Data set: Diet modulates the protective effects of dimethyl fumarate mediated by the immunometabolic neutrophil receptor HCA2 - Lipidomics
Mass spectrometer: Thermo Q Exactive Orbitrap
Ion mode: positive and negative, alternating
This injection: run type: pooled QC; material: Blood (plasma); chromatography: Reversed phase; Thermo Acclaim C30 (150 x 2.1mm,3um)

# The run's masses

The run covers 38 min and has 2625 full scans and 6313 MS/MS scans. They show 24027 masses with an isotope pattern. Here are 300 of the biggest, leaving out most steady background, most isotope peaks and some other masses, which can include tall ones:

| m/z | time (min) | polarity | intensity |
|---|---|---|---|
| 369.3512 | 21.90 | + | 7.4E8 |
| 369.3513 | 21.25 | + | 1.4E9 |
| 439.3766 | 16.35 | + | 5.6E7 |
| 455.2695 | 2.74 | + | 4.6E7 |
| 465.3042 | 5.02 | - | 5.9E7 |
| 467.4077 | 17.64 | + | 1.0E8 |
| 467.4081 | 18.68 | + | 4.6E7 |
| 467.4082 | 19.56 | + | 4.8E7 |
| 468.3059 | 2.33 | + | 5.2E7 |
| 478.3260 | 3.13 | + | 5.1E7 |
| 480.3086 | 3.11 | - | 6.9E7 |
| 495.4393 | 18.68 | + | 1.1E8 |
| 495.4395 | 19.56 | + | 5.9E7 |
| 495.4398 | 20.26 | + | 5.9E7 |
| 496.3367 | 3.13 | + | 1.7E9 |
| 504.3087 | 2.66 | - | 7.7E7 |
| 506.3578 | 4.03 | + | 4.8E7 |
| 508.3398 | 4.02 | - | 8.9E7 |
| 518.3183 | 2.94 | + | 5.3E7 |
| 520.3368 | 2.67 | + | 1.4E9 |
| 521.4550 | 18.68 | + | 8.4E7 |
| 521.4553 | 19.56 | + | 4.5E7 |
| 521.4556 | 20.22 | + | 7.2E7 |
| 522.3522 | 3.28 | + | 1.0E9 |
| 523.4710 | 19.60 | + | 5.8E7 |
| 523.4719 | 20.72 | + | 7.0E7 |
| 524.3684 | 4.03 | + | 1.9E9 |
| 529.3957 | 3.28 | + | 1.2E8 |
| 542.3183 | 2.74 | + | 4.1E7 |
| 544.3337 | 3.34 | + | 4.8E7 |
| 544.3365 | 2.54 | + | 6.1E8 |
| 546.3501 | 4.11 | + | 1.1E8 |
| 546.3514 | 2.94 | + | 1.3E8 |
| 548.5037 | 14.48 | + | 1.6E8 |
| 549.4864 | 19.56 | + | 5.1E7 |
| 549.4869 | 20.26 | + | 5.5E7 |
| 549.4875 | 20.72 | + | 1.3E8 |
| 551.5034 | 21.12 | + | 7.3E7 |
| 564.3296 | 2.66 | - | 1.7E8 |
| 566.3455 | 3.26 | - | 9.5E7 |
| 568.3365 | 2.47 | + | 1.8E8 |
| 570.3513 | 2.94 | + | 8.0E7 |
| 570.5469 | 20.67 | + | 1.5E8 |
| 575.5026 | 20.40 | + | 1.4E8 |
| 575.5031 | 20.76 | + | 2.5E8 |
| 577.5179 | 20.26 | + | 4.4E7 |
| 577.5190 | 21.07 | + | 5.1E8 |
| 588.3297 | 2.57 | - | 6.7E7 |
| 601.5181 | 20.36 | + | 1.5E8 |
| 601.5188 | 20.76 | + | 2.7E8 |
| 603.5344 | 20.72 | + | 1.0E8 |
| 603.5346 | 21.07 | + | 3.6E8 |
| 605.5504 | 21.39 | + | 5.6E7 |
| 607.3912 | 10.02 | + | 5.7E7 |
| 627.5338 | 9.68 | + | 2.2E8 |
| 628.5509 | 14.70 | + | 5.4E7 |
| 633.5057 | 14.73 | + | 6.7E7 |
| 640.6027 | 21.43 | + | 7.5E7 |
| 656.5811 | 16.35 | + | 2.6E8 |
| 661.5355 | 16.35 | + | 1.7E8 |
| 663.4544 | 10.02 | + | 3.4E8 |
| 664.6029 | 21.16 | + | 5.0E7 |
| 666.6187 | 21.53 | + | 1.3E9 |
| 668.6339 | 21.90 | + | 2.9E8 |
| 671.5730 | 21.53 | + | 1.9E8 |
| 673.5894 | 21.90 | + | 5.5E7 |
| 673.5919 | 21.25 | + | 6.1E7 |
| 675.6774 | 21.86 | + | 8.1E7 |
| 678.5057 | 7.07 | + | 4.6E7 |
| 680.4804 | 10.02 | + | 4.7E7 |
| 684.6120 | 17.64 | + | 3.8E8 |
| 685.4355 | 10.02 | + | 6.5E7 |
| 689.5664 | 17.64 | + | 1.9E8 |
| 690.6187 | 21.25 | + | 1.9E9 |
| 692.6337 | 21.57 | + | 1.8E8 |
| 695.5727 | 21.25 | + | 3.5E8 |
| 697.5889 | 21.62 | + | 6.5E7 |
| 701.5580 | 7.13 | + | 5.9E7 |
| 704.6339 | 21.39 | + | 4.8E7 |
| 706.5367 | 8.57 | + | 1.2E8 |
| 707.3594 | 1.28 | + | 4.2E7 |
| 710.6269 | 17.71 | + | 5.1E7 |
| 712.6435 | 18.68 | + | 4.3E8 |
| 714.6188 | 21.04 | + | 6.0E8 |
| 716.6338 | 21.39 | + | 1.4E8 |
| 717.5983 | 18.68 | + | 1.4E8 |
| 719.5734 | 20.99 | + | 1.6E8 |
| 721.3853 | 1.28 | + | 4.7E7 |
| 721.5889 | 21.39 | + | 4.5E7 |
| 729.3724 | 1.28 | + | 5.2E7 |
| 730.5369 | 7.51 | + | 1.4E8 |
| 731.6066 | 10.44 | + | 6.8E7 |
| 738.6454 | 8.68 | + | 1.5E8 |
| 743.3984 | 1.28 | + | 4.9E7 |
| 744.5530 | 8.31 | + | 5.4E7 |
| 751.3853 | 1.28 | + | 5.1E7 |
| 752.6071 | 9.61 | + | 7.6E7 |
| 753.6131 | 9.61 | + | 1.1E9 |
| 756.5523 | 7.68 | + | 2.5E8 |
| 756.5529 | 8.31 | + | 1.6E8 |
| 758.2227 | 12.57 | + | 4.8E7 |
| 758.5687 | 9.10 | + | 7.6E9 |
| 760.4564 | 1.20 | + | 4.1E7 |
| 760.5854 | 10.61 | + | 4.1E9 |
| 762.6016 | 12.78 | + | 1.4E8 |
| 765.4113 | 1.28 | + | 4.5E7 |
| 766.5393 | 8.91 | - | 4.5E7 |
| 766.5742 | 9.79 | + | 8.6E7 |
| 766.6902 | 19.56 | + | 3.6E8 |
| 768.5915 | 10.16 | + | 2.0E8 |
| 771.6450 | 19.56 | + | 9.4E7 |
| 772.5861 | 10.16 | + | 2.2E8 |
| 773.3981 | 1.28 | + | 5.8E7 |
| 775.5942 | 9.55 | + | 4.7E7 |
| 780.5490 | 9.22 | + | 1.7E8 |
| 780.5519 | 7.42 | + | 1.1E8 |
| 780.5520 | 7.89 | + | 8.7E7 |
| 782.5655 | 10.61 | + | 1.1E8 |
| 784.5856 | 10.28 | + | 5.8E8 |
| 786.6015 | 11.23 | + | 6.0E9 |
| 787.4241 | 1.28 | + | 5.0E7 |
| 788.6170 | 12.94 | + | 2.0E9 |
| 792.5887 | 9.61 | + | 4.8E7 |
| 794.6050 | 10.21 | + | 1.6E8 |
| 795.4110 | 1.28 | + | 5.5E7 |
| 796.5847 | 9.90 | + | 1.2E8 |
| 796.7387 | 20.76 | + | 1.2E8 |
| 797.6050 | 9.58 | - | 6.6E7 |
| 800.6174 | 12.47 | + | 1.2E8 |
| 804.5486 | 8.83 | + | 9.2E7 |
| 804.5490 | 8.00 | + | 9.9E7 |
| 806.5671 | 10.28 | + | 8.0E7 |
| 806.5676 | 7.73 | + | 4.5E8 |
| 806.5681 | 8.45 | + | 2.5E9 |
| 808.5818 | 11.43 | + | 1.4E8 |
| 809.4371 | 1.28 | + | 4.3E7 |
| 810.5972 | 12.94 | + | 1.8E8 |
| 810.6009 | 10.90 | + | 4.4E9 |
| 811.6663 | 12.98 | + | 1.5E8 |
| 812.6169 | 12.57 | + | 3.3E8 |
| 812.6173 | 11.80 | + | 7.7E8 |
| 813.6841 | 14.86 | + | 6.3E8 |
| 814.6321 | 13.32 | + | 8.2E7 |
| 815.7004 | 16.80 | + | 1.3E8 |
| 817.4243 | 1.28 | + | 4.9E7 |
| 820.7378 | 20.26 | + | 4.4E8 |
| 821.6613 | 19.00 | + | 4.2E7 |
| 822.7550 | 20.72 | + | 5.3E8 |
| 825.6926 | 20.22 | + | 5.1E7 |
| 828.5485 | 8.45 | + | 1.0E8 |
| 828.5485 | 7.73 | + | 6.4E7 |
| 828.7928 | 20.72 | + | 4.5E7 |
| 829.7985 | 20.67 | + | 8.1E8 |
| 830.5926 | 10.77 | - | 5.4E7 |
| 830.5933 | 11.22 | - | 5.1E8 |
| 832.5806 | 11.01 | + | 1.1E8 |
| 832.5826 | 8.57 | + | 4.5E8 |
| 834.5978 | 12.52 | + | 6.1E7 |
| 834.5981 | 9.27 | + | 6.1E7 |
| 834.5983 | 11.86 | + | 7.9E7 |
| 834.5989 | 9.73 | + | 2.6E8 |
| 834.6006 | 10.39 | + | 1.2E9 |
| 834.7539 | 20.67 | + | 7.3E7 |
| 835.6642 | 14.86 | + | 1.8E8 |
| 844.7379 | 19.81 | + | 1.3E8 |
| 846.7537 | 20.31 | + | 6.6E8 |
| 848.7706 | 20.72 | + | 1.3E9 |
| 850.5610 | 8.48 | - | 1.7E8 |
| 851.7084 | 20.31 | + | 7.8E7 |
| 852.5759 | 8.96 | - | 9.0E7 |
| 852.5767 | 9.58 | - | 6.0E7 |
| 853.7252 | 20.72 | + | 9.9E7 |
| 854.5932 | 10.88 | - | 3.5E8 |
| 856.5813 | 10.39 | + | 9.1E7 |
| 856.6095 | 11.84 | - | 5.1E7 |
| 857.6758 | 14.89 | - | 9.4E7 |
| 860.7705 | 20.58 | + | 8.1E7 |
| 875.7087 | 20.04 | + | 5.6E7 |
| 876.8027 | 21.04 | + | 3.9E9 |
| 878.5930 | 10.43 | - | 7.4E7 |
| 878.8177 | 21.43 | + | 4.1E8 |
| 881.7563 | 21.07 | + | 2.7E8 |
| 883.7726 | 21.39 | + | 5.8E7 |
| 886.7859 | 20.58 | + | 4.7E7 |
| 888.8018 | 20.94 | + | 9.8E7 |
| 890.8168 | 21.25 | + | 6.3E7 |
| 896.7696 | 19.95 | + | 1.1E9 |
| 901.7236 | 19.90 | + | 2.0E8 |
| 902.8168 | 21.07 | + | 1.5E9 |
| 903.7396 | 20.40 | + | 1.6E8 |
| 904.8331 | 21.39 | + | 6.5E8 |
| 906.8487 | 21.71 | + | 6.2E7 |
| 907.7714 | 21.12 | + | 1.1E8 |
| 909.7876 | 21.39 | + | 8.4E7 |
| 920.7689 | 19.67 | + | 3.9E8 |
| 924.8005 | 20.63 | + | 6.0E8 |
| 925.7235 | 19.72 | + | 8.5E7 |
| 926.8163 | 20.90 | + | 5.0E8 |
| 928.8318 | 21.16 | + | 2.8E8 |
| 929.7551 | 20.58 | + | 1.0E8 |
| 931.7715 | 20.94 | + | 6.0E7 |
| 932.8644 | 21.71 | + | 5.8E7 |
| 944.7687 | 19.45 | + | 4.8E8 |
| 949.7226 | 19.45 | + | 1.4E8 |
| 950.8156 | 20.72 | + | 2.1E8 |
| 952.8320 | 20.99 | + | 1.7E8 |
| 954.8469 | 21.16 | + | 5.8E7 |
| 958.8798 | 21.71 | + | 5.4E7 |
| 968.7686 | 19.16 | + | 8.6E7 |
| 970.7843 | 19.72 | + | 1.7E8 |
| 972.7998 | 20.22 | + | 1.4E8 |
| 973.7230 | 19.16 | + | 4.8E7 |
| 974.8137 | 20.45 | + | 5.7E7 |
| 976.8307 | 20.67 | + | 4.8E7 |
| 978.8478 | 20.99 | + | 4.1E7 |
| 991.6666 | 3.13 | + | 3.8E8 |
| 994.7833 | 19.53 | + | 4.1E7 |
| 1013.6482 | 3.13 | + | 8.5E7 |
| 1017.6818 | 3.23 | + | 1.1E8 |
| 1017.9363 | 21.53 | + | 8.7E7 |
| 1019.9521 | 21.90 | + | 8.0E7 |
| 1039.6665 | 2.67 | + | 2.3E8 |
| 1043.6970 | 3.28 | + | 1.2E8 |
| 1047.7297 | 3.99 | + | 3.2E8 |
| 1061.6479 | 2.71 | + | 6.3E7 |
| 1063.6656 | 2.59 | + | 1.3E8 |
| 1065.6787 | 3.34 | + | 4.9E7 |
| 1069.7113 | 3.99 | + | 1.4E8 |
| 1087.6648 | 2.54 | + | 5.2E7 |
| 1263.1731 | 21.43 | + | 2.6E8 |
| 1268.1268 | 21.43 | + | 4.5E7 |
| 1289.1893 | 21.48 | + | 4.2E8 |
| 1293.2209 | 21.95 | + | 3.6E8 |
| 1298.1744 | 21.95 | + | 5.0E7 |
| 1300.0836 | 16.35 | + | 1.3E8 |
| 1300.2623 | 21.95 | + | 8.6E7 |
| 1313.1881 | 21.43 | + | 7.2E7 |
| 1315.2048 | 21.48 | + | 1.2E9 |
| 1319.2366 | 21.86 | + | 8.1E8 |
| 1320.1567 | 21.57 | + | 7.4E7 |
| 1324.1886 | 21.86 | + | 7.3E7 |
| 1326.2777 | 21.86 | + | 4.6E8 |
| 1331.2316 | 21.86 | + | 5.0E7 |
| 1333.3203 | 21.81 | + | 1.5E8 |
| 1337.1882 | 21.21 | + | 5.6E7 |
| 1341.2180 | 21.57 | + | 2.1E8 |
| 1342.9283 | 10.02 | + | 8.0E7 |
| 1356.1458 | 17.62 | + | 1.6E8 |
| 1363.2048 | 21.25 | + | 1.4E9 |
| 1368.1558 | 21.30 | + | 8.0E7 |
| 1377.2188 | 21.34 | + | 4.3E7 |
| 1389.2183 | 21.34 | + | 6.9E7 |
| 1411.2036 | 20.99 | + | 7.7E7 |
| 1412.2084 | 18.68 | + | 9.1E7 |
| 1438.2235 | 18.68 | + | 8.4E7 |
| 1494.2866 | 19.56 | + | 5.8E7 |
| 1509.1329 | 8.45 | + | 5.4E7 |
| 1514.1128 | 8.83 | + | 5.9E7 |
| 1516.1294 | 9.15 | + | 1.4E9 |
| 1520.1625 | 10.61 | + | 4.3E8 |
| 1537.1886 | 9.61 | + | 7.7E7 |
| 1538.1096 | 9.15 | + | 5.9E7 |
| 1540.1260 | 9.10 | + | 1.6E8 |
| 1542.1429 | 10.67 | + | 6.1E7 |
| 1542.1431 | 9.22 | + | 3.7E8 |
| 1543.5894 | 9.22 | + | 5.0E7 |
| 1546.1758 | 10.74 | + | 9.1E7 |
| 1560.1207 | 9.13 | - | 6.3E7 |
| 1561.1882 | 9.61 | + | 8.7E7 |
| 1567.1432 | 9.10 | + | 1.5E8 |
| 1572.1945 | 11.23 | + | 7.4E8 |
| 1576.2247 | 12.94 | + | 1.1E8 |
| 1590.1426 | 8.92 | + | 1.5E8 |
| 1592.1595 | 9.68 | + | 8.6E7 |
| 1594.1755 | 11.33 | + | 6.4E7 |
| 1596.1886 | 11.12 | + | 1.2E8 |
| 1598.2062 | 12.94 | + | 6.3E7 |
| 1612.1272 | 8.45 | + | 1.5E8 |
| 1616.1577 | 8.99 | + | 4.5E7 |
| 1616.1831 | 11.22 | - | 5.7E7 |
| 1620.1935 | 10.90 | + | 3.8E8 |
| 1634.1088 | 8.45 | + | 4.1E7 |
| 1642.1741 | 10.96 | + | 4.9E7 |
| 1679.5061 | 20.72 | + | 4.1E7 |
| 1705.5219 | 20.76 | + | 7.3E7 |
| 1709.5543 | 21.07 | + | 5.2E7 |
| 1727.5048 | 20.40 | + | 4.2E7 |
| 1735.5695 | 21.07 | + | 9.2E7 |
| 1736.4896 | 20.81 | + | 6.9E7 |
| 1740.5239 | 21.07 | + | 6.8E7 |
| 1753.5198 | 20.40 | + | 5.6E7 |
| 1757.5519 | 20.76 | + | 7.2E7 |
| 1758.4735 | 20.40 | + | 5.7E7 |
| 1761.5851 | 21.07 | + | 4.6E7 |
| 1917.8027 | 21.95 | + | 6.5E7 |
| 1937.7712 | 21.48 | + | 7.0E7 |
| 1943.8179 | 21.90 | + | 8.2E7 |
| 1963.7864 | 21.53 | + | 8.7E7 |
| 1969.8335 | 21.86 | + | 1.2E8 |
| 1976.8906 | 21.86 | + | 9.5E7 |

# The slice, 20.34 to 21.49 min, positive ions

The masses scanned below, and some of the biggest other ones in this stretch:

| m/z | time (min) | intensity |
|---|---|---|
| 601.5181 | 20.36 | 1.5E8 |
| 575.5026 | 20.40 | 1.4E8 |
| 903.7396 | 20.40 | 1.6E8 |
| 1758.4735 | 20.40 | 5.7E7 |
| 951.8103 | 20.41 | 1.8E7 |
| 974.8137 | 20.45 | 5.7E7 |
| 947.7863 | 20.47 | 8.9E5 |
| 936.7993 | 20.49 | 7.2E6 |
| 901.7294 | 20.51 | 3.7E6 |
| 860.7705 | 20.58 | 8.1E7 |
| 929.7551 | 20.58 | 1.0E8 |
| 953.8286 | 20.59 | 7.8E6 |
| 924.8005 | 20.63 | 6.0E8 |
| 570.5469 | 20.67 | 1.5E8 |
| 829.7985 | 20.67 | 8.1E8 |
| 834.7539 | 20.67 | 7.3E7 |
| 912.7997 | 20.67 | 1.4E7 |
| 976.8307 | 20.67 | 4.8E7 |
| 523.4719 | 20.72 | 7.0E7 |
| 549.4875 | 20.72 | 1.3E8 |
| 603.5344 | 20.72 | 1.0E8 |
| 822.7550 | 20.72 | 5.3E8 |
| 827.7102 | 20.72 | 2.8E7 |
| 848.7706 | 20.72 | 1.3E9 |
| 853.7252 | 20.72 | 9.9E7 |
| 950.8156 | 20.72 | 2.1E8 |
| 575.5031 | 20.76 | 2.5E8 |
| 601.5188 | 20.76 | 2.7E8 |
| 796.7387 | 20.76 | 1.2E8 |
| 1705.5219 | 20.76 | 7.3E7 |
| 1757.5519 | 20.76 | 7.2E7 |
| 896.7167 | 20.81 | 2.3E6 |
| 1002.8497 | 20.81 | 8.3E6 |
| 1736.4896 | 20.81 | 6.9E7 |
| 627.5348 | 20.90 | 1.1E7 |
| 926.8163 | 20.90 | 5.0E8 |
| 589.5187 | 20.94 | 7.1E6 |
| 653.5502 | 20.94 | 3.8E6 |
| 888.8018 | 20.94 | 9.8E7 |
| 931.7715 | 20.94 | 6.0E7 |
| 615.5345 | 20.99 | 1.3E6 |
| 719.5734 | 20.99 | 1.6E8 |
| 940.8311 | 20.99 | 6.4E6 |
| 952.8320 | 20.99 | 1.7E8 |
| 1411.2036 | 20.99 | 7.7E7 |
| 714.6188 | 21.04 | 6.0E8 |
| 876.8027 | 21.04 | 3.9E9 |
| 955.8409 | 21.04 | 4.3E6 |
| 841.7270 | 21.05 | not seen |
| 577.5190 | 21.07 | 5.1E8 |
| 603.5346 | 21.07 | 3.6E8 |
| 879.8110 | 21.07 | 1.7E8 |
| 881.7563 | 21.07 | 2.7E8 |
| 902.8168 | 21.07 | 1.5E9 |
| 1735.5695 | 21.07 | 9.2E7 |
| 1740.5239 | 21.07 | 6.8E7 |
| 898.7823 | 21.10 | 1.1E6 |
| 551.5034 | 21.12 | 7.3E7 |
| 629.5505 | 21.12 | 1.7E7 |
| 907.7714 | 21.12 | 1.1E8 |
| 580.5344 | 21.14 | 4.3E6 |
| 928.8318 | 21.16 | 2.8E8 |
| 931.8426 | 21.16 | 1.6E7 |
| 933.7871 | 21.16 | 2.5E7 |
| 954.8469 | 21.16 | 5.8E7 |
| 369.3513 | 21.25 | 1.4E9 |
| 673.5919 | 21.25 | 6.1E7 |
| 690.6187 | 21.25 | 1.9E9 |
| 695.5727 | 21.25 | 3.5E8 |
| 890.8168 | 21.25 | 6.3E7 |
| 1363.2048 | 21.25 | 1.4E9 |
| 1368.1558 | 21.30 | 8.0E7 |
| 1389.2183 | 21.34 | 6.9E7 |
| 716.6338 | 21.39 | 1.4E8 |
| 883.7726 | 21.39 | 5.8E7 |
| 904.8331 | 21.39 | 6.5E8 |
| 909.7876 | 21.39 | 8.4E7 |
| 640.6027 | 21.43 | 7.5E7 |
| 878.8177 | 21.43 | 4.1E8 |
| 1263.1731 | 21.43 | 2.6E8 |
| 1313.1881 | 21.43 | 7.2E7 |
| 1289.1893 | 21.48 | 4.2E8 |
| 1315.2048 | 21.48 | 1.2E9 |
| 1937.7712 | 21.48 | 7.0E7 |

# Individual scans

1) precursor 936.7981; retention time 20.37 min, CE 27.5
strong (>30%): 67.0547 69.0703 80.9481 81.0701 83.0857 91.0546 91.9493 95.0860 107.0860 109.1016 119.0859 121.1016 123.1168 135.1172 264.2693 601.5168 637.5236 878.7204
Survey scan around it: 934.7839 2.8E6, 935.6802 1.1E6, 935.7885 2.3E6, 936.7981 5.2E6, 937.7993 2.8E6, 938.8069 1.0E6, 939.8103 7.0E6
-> Composition C60H106NO6+; not identified further. Class: Glycerolipids.
Peaks:
  67.0547 C5H7+
  69.0703 C5H9+
  81.0701 C6H9+
  83.0857 C6H11+
  91.0546 C7H7+
  95.0860 C7H11+
  107.0860 C8H11+
  109.1016 C8H13+
  119.0859 C9H11+
  121.1016 C9H13+
  123.1168 C9H15+
  135.1172 C10H15+
  264.2693 C18H34N+
  601.5168 C39H69O4+
  637.5236 C42H69O4+
  878.7204 C56H96NO6+ (loss of C4H10)

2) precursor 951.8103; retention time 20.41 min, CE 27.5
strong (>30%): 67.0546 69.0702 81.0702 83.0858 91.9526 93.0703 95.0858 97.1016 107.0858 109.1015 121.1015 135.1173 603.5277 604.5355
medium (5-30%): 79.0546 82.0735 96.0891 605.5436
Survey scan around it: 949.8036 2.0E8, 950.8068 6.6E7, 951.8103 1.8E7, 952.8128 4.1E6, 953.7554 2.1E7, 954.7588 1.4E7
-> Composition C60H107N2O6+; not identified further. This ion alone may not settle the call.
Peaks:
  67.0546 C5H7+
  69.0702 C5H9+
  79.0546 C6H7+
  81.0702 C6H9+
  83.0858 C6H11+
  93.0703 C7H9+
  95.0858 C7H11+
  97.1016 C7H13+
  107.0858 C8H11+
  109.1015 C8H13+
  121.1015 C9H13+
  135.1173 C10H15+

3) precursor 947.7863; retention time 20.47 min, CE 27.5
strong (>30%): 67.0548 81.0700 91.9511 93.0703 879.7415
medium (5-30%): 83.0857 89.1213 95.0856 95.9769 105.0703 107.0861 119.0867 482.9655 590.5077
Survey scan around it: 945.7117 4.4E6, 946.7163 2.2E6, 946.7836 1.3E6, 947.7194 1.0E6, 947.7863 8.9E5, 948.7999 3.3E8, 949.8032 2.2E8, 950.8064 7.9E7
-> Best ion formula, uncertain: C61H104NO6+. The spectrum may be mixed.

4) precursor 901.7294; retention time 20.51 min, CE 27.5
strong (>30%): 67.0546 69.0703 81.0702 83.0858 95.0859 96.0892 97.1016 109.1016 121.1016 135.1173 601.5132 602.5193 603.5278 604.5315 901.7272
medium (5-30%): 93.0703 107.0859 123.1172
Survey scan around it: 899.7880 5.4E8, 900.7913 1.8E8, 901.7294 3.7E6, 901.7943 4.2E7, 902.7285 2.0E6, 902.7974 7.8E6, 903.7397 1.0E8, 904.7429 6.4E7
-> Best ion formula, uncertain: C57H98NaO6+.
Peaks:
  67.0546 C5H7+
  69.0703 C5H9+
  81.0702 C6H9+
  83.0858 C6H11+
  93.0703 C7H9+
  95.0859 C7H11+
  97.1016 C7H13+
  107.0859 C8H11+
  109.1016 C8H13+
  121.1016 C9H13+
  123.1172 C9H15+
  135.1173 C10H15+
  901.7272 C57H98NaO6+ precursor

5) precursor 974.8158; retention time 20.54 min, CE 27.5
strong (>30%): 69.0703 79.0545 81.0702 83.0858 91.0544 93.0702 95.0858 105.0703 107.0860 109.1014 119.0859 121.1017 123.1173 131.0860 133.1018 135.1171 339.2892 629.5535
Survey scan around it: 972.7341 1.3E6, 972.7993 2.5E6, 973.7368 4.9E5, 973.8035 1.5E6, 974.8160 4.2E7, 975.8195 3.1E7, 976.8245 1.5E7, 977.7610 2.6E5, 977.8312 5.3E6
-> Best ion formula, uncertain: C63H108NO6+.
Peaks:
  69.0703 C5H9+
  79.0545 C6H7+
  81.0702 C6H9+
  83.0858 C6H11+
  91.0544 C7H7+
  93.0702 C7H9+
  95.0858 C7H11+
  105.0703 C8H9+
  107.0860 C8H11+
  109.1014 C8H13+
  119.0859 C9H11+
  121.1017 C9H13+
  123.1173 C9H15+
  131.0860 C10H11+
  133.1018 C10H13+
  135.1171 C10H15+
  339.2892 C21H39O3+
  629.5535 C41H73O4+

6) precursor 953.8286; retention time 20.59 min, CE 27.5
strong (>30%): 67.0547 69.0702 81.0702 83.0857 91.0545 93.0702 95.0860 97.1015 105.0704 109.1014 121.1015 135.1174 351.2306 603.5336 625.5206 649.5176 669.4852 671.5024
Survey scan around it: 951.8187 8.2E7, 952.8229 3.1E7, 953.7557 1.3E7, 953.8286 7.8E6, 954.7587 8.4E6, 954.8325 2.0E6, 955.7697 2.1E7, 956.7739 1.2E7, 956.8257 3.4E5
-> Composition C60H109N2O6+; not identified further. This ion alone may not settle the call.
Peaks:
  67.0547 C5H7+
  69.0702 C5H9+
  81.0702 C6H9+
  83.0857 C6H11+
  91.0545 C7H7+
  93.0702 C7H9+
  95.0860 C7H11+
  97.1015 C7H13+
  105.0704 C8H9+
  109.1014 C8H13+
  121.1015 C9H13+
  135.1174 C10H15+
  649.5176 C38H69N2O6+
  671.5024 C40H67N2O6+

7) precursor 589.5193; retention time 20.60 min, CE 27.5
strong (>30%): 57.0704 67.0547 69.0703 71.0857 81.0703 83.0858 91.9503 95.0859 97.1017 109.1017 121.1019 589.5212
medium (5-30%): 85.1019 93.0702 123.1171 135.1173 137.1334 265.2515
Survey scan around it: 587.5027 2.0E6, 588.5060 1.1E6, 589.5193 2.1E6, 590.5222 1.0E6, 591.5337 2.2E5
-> C38H69O4+; most likely C38H70O5 as [M+H-H2O]+. No structure assigned.
Peaks:
  57.0704 C4H9+
  67.0547 C5H7+
  69.0703 C5H9+
  71.0857 C5H11+
  81.0703 C6H9+
  83.0858 C6H11+
  85.1019 C6H13+
  93.0702 C7H9+
  95.0859 C7H11+
  97.1017 C7H13+
  109.1017 C8H13+
  121.1019 C9H13+
  123.1171 C9H15+
  135.1173 C10H15+
  137.1334 C10H17+
  265.2515 C18H33O+
  589.5212 C38H69O4+ precursor

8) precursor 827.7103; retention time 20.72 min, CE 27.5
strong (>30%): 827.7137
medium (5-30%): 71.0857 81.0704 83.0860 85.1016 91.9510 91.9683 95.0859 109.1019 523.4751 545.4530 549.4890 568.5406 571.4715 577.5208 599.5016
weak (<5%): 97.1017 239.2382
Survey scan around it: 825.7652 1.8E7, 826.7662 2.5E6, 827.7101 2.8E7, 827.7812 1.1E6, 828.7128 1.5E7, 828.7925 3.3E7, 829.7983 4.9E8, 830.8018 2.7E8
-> C51H96NaO6+; most likely C51H96O6 as [M+Na]+. No structure assigned.
Peaks:
  71.0857 C5H11+
  81.0704 C6H9+
  83.0860 C6H11+
  85.1016 C6H13+
  95.0859 C7H11+
  97.1017 C7H13+
  109.1019 C8H13+
  239.2382 C16H31O+
  545.4530 C33H62NaO4+
  571.4715 C35H64NaO4+
  599.5016 C37H68NaO4+
  827.7137 C51H96NaO6+ precursor

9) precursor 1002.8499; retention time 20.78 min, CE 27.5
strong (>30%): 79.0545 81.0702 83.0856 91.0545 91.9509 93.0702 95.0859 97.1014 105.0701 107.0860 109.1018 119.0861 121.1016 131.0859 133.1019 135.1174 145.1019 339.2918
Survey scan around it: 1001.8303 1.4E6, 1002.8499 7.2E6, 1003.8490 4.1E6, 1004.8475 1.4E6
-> C65H112NO6+; most likely C65H108O6 as [M+NH4]+. No structure assigned.
Peaks:
  79.0545 C6H7+
  81.0702 C6H9+
  83.0856 C6H11+
  91.0545 C7H7+
  93.0702 C7H9+
  95.0859 C7H11+
  97.1014 C7H13+
  105.0701 C8H9+
  107.0860 C8H11+
  109.1018 C8H13+
  119.0861 C9H11+
  121.1016 C9H13+
  131.0859 C10H11+
  133.1019 C10H13+
  135.1174 C10H15+
  145.1019 C11H13+
  339.2918 C21H39O3+

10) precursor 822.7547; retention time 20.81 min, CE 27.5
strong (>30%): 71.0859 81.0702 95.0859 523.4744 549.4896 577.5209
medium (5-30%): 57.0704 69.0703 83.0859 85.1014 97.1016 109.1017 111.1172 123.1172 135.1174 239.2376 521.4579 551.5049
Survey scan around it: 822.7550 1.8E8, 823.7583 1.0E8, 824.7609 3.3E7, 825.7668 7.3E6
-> Comes out with scan 8, and the two masses fit one molecule, C51H96O6, as [M+Na]+ there and [M+NH4]+ here. [M+NH4]+ of TG 48:1, C51H96O6 (rule-based lipid annotation).
Peaks:
  57.0704 C4H9+
  69.0703 C5H9+
  71.0859 C5H11+
  81.0702 C6H9+
  83.0859 C6H11+
  85.1014 C6H13+
  95.0859 C7H11+
  97.1016 C7H13+
  109.1017 C8H13+
  111.1172 C8H15+
  123.1172 C9H15+
  135.1174 C10H15+
  239.2376 C16H31O+
  521.4579 C33H61O4+
  523.4744 C33H63O4+
  549.4896 C35H65O4+
  551.5049 C35H67O4+
  577.5209 C37H69O4+

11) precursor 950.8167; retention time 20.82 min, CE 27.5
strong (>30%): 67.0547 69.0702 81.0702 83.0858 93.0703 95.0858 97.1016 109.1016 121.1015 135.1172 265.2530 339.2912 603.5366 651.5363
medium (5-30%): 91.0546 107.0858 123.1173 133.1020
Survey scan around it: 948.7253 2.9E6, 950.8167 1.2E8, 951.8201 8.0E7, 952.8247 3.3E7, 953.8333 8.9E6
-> [M+NH4]+ of TG 58:7, C61H104O6 (rule-based lipid annotation).
Peaks:
  67.0547 C5H7+
  69.0702 C5H9+
  81.0702 C6H9+
  83.0858 C6H11+
  91.0546 C7H7+
  93.0703 C7H9+
  95.0858 C7H11+
  97.1016 C7H13+
  107.0858 C8H11+
  109.1016 C8H13+
  121.1015 C9H13+
  123.1173 C9H15+
  133.1020 C10H13+
  135.1172 C10H15+
  265.2530 C18H33O+
  339.2912 C21H39O3+
  603.5366 C39H71O4+
  651.5363 C43H71O4+

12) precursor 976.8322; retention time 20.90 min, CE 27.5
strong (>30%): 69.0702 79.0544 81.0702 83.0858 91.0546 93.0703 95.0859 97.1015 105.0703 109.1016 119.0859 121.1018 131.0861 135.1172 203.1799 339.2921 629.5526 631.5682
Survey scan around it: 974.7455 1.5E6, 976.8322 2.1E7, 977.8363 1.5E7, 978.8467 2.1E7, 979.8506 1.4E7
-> [M+NH4]+ of TG 60:8, C63H106O6 (rule-based lipid annotation).
Peaks:
  69.0702 C5H9+
  79.0544 C6H7+
  81.0702 C6H9+
  83.0858 C6H11+
  91.0546 C7H7+
  93.0703 C7H9+
  95.0859 C7H11+
  97.1015 C7H13+
  105.0703 C8H9+
  109.1016 C8H13+
  119.0859 C9H11+
  121.1018 C9H13+
  131.0861 C10H11+
  135.1172 C10H15+
  203.1799 C15H23+
  339.2921 C21H39O3+
  629.5526 C41H73O4+
  631.5682 C41H75O4+

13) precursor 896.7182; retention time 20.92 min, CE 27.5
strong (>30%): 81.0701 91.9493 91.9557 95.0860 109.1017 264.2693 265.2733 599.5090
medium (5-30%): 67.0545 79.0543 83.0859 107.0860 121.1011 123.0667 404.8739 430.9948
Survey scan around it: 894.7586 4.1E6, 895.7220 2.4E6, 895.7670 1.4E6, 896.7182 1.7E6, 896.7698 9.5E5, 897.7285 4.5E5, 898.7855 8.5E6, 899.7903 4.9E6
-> By mass alone: 109.1017 C8H13+, 107.0860 C8H11+, 95.0860 C7H11+, 83.0859 C6H11+, 81.0701 C6H9+, 79.0543 C6H7+, 67.0545 C5H7+.

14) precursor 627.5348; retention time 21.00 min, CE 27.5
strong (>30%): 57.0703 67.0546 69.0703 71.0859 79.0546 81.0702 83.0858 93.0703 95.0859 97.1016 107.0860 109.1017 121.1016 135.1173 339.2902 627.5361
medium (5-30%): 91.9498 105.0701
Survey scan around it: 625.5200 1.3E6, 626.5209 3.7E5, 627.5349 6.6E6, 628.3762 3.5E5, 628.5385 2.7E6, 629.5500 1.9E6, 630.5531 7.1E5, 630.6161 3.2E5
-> C41H71O4+; most likely C41H72O5 as [M+H-H2O]+. No structure assigned.
Peaks:
  57.0703 C4H9+
  67.0546 C5H7+
  69.0703 C5H9+
  71.0859 C5H11+
  79.0546 C6H7+
  81.0702 C6H9+
  83.0858 C6H11+
  93.0703 C7H9+
  95.0859 C7H11+
  97.1016 C7H13+
  105.0701 C8H9+
  107.0860 C8H11+
  109.1017 C8H13+
  121.1016 C9H13+
  135.1173 C10H15+
  339.2902 C21H39O3+
  627.5361 C41H71O4+ precursor

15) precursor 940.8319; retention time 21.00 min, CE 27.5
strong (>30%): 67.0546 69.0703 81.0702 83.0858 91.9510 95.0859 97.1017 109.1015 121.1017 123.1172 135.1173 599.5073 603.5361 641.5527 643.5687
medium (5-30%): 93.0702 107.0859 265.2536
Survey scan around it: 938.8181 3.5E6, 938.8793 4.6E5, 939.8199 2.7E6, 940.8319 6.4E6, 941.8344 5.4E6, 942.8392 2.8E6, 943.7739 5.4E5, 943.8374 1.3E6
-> [M+NH4]+ of TG 57:5, C60H106O6 (rule-based lipid annotation). Only the total of carbons and double bonds is known.
Peaks:
  67.0546 C5H7+
  69.0703 C5H9+
  81.0702 C6H9+
  83.0858 C6H11+
  93.0702 C7H9+
  95.0859 C7H11+
  97.1017 C7H13+
  107.0859 C8H11+
  109.1015 C8H13+
  121.1017 C9H13+
  123.1172 C9H15+
  135.1173 C10H15+
  265.2536 C18H33O+
  599.5073 C39H67O4+
  603.5361 C39H71O4+
  641.5527 C42H73O4+
  643.5687 C42H75O4+

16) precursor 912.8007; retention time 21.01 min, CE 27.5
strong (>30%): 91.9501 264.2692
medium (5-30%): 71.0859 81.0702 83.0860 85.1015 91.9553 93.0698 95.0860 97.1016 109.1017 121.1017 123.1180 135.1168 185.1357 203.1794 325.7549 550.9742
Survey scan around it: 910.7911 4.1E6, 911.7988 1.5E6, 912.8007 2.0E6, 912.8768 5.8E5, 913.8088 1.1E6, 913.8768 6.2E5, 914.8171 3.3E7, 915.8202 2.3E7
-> Composition C58H106NO6+; not identified further.
Peaks:
  71.0859 C5H11+
  81.0702 C6H9+
  83.0860 C6H11+
  85.1015 C6H13+
  93.0698 C7H9+
  95.0860 C7H11+
  97.1016 C7H13+
  109.1017 C8H13+
  121.1017 C9H13+
  123.1180 C9H15+
  135.1168 C10H15+
  203.1794 C15H23+
  264.2692 C18H34N+

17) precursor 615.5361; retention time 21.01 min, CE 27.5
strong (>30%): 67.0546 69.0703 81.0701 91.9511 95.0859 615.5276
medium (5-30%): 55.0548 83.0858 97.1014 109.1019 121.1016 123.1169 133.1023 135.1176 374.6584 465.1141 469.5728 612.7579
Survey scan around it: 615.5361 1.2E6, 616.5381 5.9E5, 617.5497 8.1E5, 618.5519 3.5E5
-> Best ion formula, uncertain: C40H71O4+.
Peaks:
  55.0548 C4H7+
  67.0546 C5H7+
  69.0703 C5H9+
  81.0701 C6H9+
  83.0858 C6H11+
  95.0859 C7H11+
  97.1014 C7H13+
  109.1019 C8H13+
  121.1016 C9H13+
  123.1169 C9H15+
  133.1023 C10H13+
  135.1176 C10H15+

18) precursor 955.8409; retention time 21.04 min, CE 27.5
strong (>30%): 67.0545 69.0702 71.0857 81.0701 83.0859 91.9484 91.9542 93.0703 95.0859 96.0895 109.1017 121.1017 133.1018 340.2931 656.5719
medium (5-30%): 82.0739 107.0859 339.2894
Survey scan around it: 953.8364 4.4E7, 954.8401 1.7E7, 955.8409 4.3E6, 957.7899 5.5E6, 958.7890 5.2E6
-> Composition C60H111N2O6+; not identified further. This ion alone may not settle the call.
Peaks:
  67.0545 C5H7+
  69.0702 C5H9+
  71.0857 C5H11+
  81.0701 C6H9+
  83.0859 C6H11+
  93.0703 C7H9+
  95.0859 C7H11+
  107.0859 C8H11+
  109.1017 C8H13+
  121.1017 C9H13+
  133.1018 C10H13+
  339.2894 C21H39O3+

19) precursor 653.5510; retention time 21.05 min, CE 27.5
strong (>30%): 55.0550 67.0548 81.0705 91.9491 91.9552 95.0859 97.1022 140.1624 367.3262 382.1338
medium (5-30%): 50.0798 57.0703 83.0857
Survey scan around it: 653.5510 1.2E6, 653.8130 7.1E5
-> Composition C41H74NaO4+; not identified further. This ion alone may not settle the call.
Peaks:
  55.0550 C4H7+
  57.0703 C4H9+
  67.0548 C5H7+
  81.0705 C6H9+
  83.0857 C6H11+
  95.0859 C7H11+
  97.1022 C7H13+

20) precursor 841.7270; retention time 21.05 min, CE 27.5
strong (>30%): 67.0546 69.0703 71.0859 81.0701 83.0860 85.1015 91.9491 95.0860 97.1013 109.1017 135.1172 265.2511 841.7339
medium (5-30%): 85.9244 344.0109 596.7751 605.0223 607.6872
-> Best ion formula, uncertain: C52H98NaO6+.
Peaks:
  67.0546 C5H7+
  69.0703 C5H9+
  71.0859 C5H11+
  81.0701 C6H9+
  83.0860 C6H11+
  85.1015 C6H13+
  95.0860 C7H11+
  97.1013 C7H13+
  109.1017 C8H13+
  135.1172 C10H15+
  265.2511 C16H34NaO+
  841.7339 C52H98NaO6+ precursor

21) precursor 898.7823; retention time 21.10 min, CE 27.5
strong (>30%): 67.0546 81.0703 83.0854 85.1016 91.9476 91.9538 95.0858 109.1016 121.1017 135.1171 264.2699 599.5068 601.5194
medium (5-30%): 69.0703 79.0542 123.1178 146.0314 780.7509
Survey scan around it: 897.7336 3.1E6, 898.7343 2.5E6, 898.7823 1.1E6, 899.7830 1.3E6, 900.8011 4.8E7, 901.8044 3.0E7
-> Composition C57H104NO6+; not identified further.
Peaks:
  67.0546 C5H7+
  69.0703 C5H9+
  79.0542 C6H7+
  81.0703 C6H9+
  83.0854 C6H11+
  85.1016 C6H13+
  95.0858 C7H11+
  109.1016 C8H13+
  121.1017 C9H13+
  123.1178 C9H15+
  135.1171 C10H15+
  264.2699 C18H34N+
  599.5068 C39H67O4+
  601.5194 C39H69O4+
  780.7509 C49H98NO5+

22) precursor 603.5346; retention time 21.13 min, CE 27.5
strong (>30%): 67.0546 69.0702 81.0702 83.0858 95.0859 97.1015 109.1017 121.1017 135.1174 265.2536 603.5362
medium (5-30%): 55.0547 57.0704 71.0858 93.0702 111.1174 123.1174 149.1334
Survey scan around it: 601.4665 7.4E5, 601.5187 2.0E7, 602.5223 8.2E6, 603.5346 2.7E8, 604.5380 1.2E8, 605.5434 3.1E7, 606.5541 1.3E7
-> Composition C39H71O4+; not identified further.
Peaks:
  55.0547 C4H7+
  57.0704 C4H9+
  67.0546 C5H7+
  69.0702 C5H9+
  71.0858 C5H11+
  81.0702 C6H9+
  83.0858 C6H11+
  93.0702 C7H9+
  95.0859 C7H11+
  97.1015 C7H13+
  109.1017 C8H13+
  111.1174 C8H15+
  121.1017 C9H13+
  123.1174 C9H15+
  135.1174 C10H15+
  149.1334 C11H17+
  265.2536 C18H33O+
  603.5362 C39H71O4+ precursor

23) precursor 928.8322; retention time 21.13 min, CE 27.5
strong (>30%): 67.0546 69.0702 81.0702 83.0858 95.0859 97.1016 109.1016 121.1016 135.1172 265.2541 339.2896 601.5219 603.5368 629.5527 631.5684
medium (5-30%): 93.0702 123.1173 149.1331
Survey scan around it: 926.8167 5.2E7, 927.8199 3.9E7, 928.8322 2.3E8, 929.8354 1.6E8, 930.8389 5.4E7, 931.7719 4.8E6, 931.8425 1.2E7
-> Lipid: TG 56:4 (C59H106O6, [M+NH4]+).
Peaks:
  67.0546 C5H7+
  69.0702 C5H9+
  81.0702 C6H9+
  83.0858 C6H11+
  93.0702 C7H9+
  95.0859 C7H11+
  97.1016 C7H13+
  109.1016 C8H13+
  121.1016 C9H13+
  123.1173 C9H15+
  135.1172 C10H15+
  149.1331 C11H17+
  265.2541 C18H33O+
  339.2896 C21H39O3+
  601.5219 C39H69O4+
  603.5368 C39H71O4+
  629.5527 C41H73O4+
  631.5684 C41H75O4+

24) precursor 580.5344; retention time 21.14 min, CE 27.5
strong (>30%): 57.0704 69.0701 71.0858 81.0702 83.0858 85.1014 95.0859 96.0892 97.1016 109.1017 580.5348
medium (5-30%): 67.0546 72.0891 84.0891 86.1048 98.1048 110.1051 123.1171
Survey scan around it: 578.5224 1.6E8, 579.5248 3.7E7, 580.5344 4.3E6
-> By mass alone: 123.1171 C9H15+, 109.1017 C8H13+, 97.1016 C7H13+, 95.0859 C7H11+, 85.1014 C6H13+, 83.0858 C6H11+, 81.0702 C6H9+, 71.0858 C5H11+, 69.0701 C5H9+, 67.0546 C5H7+, 57.0704 C4H9+. Ranked ion formulas (unconfirmed): C36H70NO4+, score 0.17.

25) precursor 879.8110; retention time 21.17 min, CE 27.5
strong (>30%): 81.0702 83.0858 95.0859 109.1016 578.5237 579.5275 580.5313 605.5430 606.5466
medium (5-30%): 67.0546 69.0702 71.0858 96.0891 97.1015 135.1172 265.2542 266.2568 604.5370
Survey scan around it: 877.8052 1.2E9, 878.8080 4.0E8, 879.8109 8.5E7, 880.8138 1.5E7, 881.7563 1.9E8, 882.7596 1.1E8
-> Composition C54H107N2O6+; not identified further. This ion alone may not settle the call.
Peaks:
  67.0546 C5H7+
  69.0702 C5H9+
  71.0858 C5H11+
  81.0702 C6H9+
  83.0858 C6H11+
  95.0859 C7H11+
  97.1015 C7H13+
  109.1016 C8H13+
  135.1172 C10H15+
  265.2542 C18H33O+
  580.5313 C36H70NO4+
  606.5466 C38H72NO4+

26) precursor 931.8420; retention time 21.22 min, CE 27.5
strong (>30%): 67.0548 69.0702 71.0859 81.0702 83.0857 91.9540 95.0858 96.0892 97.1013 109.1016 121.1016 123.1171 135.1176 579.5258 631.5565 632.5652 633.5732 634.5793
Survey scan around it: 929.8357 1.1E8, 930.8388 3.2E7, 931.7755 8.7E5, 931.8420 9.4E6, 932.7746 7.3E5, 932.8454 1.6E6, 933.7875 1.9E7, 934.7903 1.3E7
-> Composition C58H111N2O6+; not identified further. This ion alone may not settle the call.
Peaks:
  67.0548 C5H7+
  69.0702 C5H9+
  71.0859 C5H11+
  81.0702 C6H9+
  83.0857 C6H11+
  95.0858 C7H11+
  97.1013 C7H13+
  109.1016 C8H13+
  121.1016 C9H13+
  123.1171 C9H15+
  135.1176 C10H15+
  632.5652 C40H74NO4+
  634.5793 C40H76NO4+

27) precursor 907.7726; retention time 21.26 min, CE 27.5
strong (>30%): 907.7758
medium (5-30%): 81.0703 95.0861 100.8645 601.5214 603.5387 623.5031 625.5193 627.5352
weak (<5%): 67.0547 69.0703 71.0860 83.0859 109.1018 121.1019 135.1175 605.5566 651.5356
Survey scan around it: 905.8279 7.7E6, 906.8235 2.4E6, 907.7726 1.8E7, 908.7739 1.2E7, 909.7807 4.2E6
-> Best ion formula, uncertain: C57H104NaO6+.
Peaks:
  67.0547 C5H7+
  69.0703 C5H9+
  71.0860 C5H11+
  81.0703 C6H9+
  83.0859 C6H11+
  95.0861 C7H11+
  109.1018 C8H13+
  121.1019 C9H13+
  135.1175 C10H15+
  605.5566 C39H73O4+
  623.5031 C39H68NaO4+
  651.5356 C41H72NaO4+
  907.7758 C57H104NaO6+ precursor

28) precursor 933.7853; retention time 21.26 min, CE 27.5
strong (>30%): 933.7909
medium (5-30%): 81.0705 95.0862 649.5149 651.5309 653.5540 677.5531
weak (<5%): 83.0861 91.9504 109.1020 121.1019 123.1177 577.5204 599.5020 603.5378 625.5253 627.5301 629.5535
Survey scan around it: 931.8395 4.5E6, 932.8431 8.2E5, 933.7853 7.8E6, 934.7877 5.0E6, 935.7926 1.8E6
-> Elutes with scan 23, and together they fit one molecule, C59H106O6, as [M+NH4]+ there and [M+Na]+ here. So this ion is probably C59H106NaO6+.
Peaks:
  81.0705 C6H9+
  83.0861 C6H11+
  95.0862 C7H11+
  109.1020 C8H13+
  121.1019 C9H13+
  123.1177 C9H15+
  625.5253 C41H69O4+
  627.5301 C39H72NaO4+
  649.5149 C41H70NaO4+
  651.5309 C41H72NaO4+
  677.5531 C43H74NaO4+
  933.7909 C59H106NaO6+ precursor

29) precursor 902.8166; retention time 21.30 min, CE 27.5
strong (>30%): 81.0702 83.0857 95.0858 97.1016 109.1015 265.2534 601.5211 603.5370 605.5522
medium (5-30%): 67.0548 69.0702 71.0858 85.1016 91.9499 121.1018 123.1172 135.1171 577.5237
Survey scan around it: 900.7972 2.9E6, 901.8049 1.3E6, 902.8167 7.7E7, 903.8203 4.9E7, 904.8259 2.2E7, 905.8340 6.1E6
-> Lipid: TG 54:3 (C57H104O6, [M+NH4]+). Sum composition; the individual chains are not resolved.
Peaks:
  67.0548 C5H7+
  69.0702 C5H9+
  71.0858 C5H11+
  81.0702 C6H9+
  83.0857 C6H11+
  85.1016 C6H13+
  95.0858 C7H11+
  97.1016 C7H13+
  109.1015 C8H13+
  121.1018 C9H13+
  123.1172 C9H15+
  135.1171 C10H15+
  265.2534 C18H33O+
  577.5237 C37H69O4+
  601.5211 C39H69O4+
  603.5370 C39H71O4+
  605.5522 C39H73O4+

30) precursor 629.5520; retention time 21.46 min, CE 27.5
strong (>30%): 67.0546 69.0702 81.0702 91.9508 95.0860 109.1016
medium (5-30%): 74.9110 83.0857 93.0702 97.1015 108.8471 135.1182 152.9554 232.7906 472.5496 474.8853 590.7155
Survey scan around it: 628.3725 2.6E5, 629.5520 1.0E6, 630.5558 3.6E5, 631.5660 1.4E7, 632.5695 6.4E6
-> By mass alone: 135.1182 C10H15+, 109.1016 C8H13+, 97.1015 C7H13+, 95.0860 C7H11+, 93.0702 C7H9+, 83.0857 C6H11+, 81.0702 C6H9+, 69.0702 C5H9+, 67.0546 C5H7+.

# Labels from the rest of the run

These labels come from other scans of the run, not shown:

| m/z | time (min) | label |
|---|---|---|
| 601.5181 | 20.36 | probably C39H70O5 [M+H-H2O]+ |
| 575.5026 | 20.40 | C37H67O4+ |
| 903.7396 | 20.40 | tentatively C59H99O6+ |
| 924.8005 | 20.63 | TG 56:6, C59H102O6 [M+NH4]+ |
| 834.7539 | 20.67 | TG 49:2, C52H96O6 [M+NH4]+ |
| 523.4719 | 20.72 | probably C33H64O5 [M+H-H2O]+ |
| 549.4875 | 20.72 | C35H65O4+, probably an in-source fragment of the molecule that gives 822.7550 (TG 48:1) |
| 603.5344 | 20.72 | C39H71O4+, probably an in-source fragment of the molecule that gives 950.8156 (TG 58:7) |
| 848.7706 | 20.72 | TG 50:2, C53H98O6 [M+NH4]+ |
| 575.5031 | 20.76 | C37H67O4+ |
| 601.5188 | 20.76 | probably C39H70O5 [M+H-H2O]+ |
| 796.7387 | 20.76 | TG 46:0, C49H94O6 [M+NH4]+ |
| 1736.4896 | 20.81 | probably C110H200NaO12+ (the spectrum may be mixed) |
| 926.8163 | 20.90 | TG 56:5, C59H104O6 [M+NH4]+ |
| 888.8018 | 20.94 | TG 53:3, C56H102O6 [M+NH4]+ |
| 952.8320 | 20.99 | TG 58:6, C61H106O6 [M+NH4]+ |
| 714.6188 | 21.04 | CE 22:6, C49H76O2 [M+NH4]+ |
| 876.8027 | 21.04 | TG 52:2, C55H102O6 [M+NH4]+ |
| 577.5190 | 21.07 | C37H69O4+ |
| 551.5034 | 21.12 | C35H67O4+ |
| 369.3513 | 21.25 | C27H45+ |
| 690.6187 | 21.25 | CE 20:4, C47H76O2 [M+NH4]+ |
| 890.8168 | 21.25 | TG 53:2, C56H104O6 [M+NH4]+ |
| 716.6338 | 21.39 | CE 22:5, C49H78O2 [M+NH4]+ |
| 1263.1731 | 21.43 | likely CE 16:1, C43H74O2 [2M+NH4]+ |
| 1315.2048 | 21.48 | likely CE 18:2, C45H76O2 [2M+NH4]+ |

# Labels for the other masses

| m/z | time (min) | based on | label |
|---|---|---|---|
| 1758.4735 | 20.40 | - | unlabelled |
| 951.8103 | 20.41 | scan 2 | probably C60H107N2O6+ |
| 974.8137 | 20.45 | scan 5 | tentatively C63H108NO6+ |
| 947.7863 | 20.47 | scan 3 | perhaps an isotope peak of C61H104NO6+ |
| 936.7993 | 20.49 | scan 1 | C60H106NO6+ |
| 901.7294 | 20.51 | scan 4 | tentatively C57H98NaO6+ |
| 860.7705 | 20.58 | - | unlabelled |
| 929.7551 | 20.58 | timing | probably [M+Na]+ of the molecule that gives 924.8005 (TG 56:6) |
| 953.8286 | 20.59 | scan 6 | probably C60H109N2O6+ |
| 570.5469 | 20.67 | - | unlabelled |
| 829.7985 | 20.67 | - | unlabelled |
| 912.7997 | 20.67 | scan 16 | C58H106NO6+ |
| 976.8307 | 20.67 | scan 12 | TG 60:8, C63H106O6 [M+NH4]+ |
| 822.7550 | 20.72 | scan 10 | TG 48:1, C51H96O6 [M+NH4]+ |
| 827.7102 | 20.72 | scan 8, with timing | probably [M+Na]+ of the molecule that gives 822.7550 (TG 48:1) |
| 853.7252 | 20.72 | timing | probably [M+Na]+ of the molecule that gives 848.7706 (TG 50:2) |
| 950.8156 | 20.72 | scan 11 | TG 58:7, C61H104O6 [M+NH4]+ |
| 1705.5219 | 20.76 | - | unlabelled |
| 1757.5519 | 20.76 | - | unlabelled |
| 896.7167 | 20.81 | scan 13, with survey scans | probably an isotope peak of 895.7177 |
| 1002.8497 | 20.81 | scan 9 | probably C65H108O6 [M+NH4]+ |
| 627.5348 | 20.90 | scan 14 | probably C41H72O5 [M+H-H2O]+ |
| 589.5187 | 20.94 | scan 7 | probably C38H70O5 [M+H-H2O]+ |
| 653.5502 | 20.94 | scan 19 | probably C41H74NaO4+ |
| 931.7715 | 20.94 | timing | probably [M+Na]+ of the molecule that gives 926.8163 (TG 56:5) |
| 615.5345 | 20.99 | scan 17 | tentatively C40H71O4+ |
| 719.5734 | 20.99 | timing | probably [M+Na]+ of the molecule that gives 714.6188 (CE 22:6) |
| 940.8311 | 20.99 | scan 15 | TG 57:5, C60H106O6 [M+NH4]+ |
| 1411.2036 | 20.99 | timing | probably [2M+NH4]+ of the molecule that gives 714.6188 (CE 22:6) |
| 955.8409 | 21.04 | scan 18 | probably C60H111N2O6+ |
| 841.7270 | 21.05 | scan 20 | tentatively C52H98NaO6+ (not in the survey scan, so doubtful) |
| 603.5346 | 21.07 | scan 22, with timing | C39H71O4+, probably an in-source fragment of the molecule that gives 902.8168 (TG 54:3) |
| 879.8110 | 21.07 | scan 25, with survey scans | probably an isotope peak of 876.8027, and not the ion that its scan alone suggests |
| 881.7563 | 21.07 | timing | probably [M+Na]+ of the molecule that gives 876.8027 (TG 52:2) |
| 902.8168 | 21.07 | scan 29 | TG 54:3, C57H104O6 [M+NH4]+ |
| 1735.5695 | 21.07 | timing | probably [2M+NH4]+ of the molecule that gives 876.8027 (TG 52:2) |
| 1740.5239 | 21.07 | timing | probably [2M+Na]+ of the molecule that gives 876.8027 (TG 52:2) |
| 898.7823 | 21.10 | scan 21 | C57H104NO6+ |
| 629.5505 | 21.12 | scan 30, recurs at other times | unlabelled (perhaps background, or a peak's tail) |
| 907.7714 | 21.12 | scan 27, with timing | probably [M+Na]+ of the molecule that gives 902.8168 (TG 54:3) |
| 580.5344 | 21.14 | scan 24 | unlabelled |
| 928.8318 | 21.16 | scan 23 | TG 56:4, C59H106O6 [M+NH4]+ |
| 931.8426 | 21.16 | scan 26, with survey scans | probably an isotope peak of 928.8318, and not the ion that its scan alone suggests |
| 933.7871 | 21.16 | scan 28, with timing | probably [M+Na]+ of the molecule that gives 928.8318 (TG 56:4) |
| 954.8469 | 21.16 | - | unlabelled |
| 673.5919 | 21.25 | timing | probably [M+H]+ of the molecule that gives 690.6187 (CE 20:4) |
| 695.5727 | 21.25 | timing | probably [M+Na]+ of the molecule that gives 690.6187 (CE 20:4) |
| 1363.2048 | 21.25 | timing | probably [2M+NH4]+ of the molecule that gives 690.6187 (CE 20:4) |
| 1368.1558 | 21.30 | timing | probably [2M+Na]+ of the molecule that gives 690.6187 (CE 20:4) |
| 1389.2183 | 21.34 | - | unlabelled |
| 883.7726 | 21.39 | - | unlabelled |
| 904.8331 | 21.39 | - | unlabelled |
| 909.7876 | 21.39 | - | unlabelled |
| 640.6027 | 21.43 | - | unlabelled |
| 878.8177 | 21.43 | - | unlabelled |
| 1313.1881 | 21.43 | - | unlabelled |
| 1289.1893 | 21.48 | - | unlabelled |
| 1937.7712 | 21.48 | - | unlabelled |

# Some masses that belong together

- At 20.63 min, 2 masses probably come from one molecule, TG 56:6 (C59H102O6): 924.8005 [M+NH4]+ and 929.7551 [M+Na]+.
- At 20.72 min, 3 masses probably come from one molecule, TG 48:1 (C51H96O6): 822.7550 [M+NH4]+, 827.7102 [M+Na]+ and 549.4875 fragment.
- At 20.72 min, 2 masses probably come from one molecule, TG 58:7 (C61H104O6): 950.8156 [M+NH4]+ and 603.5344 fragment.
- At 20.72 min, 2 masses probably come from one molecule, TG 50:2 (C53H98O6): 848.7706 [M+NH4]+ and 853.7252 [M+Na]+.
- At 20.90 min, 2 masses probably come from one molecule, TG 56:5 (C59H104O6): 926.8163 [M+NH4]+ and 931.7715 [M+Na]+.
- At 21.04 min, 4 masses probably come from one molecule, TG 52:2 (C55H102O6): 876.8027 [M+NH4]+, 881.7563 [M+Na]+, 1740.5239 [2M+Na]+ and 1735.5695 [2M+NH4]+.
- At 21.04 min, 3 masses probably come from one molecule, CE 22:6 (C49H76O2): 714.6188 [M+NH4]+, 719.5734 [M+Na]+ and 1411.2036 [2M+NH4]+.
- At 21.07 min, 3 masses probably come from one molecule, TG 54:3 (C57H104O6): 902.8168 [M+NH4]+, 907.7714 [M+Na]+ and 603.5346 fragment.
- At 21.16 min, 2 masses probably come from one molecule, TG 56:4 (C59H106O6): 928.8318 [M+NH4]+ and 933.7871 [M+Na]+.
- At 21.25 min, 5 masses probably come from one molecule, CE 20:4 (C47H76O2): 690.6187 [M+NH4]+, 673.5919 [M+H]+, 695.5727 [M+Na]+, 1368.1558 [2M+Na]+ and 1363.2048 [2M+NH4]+.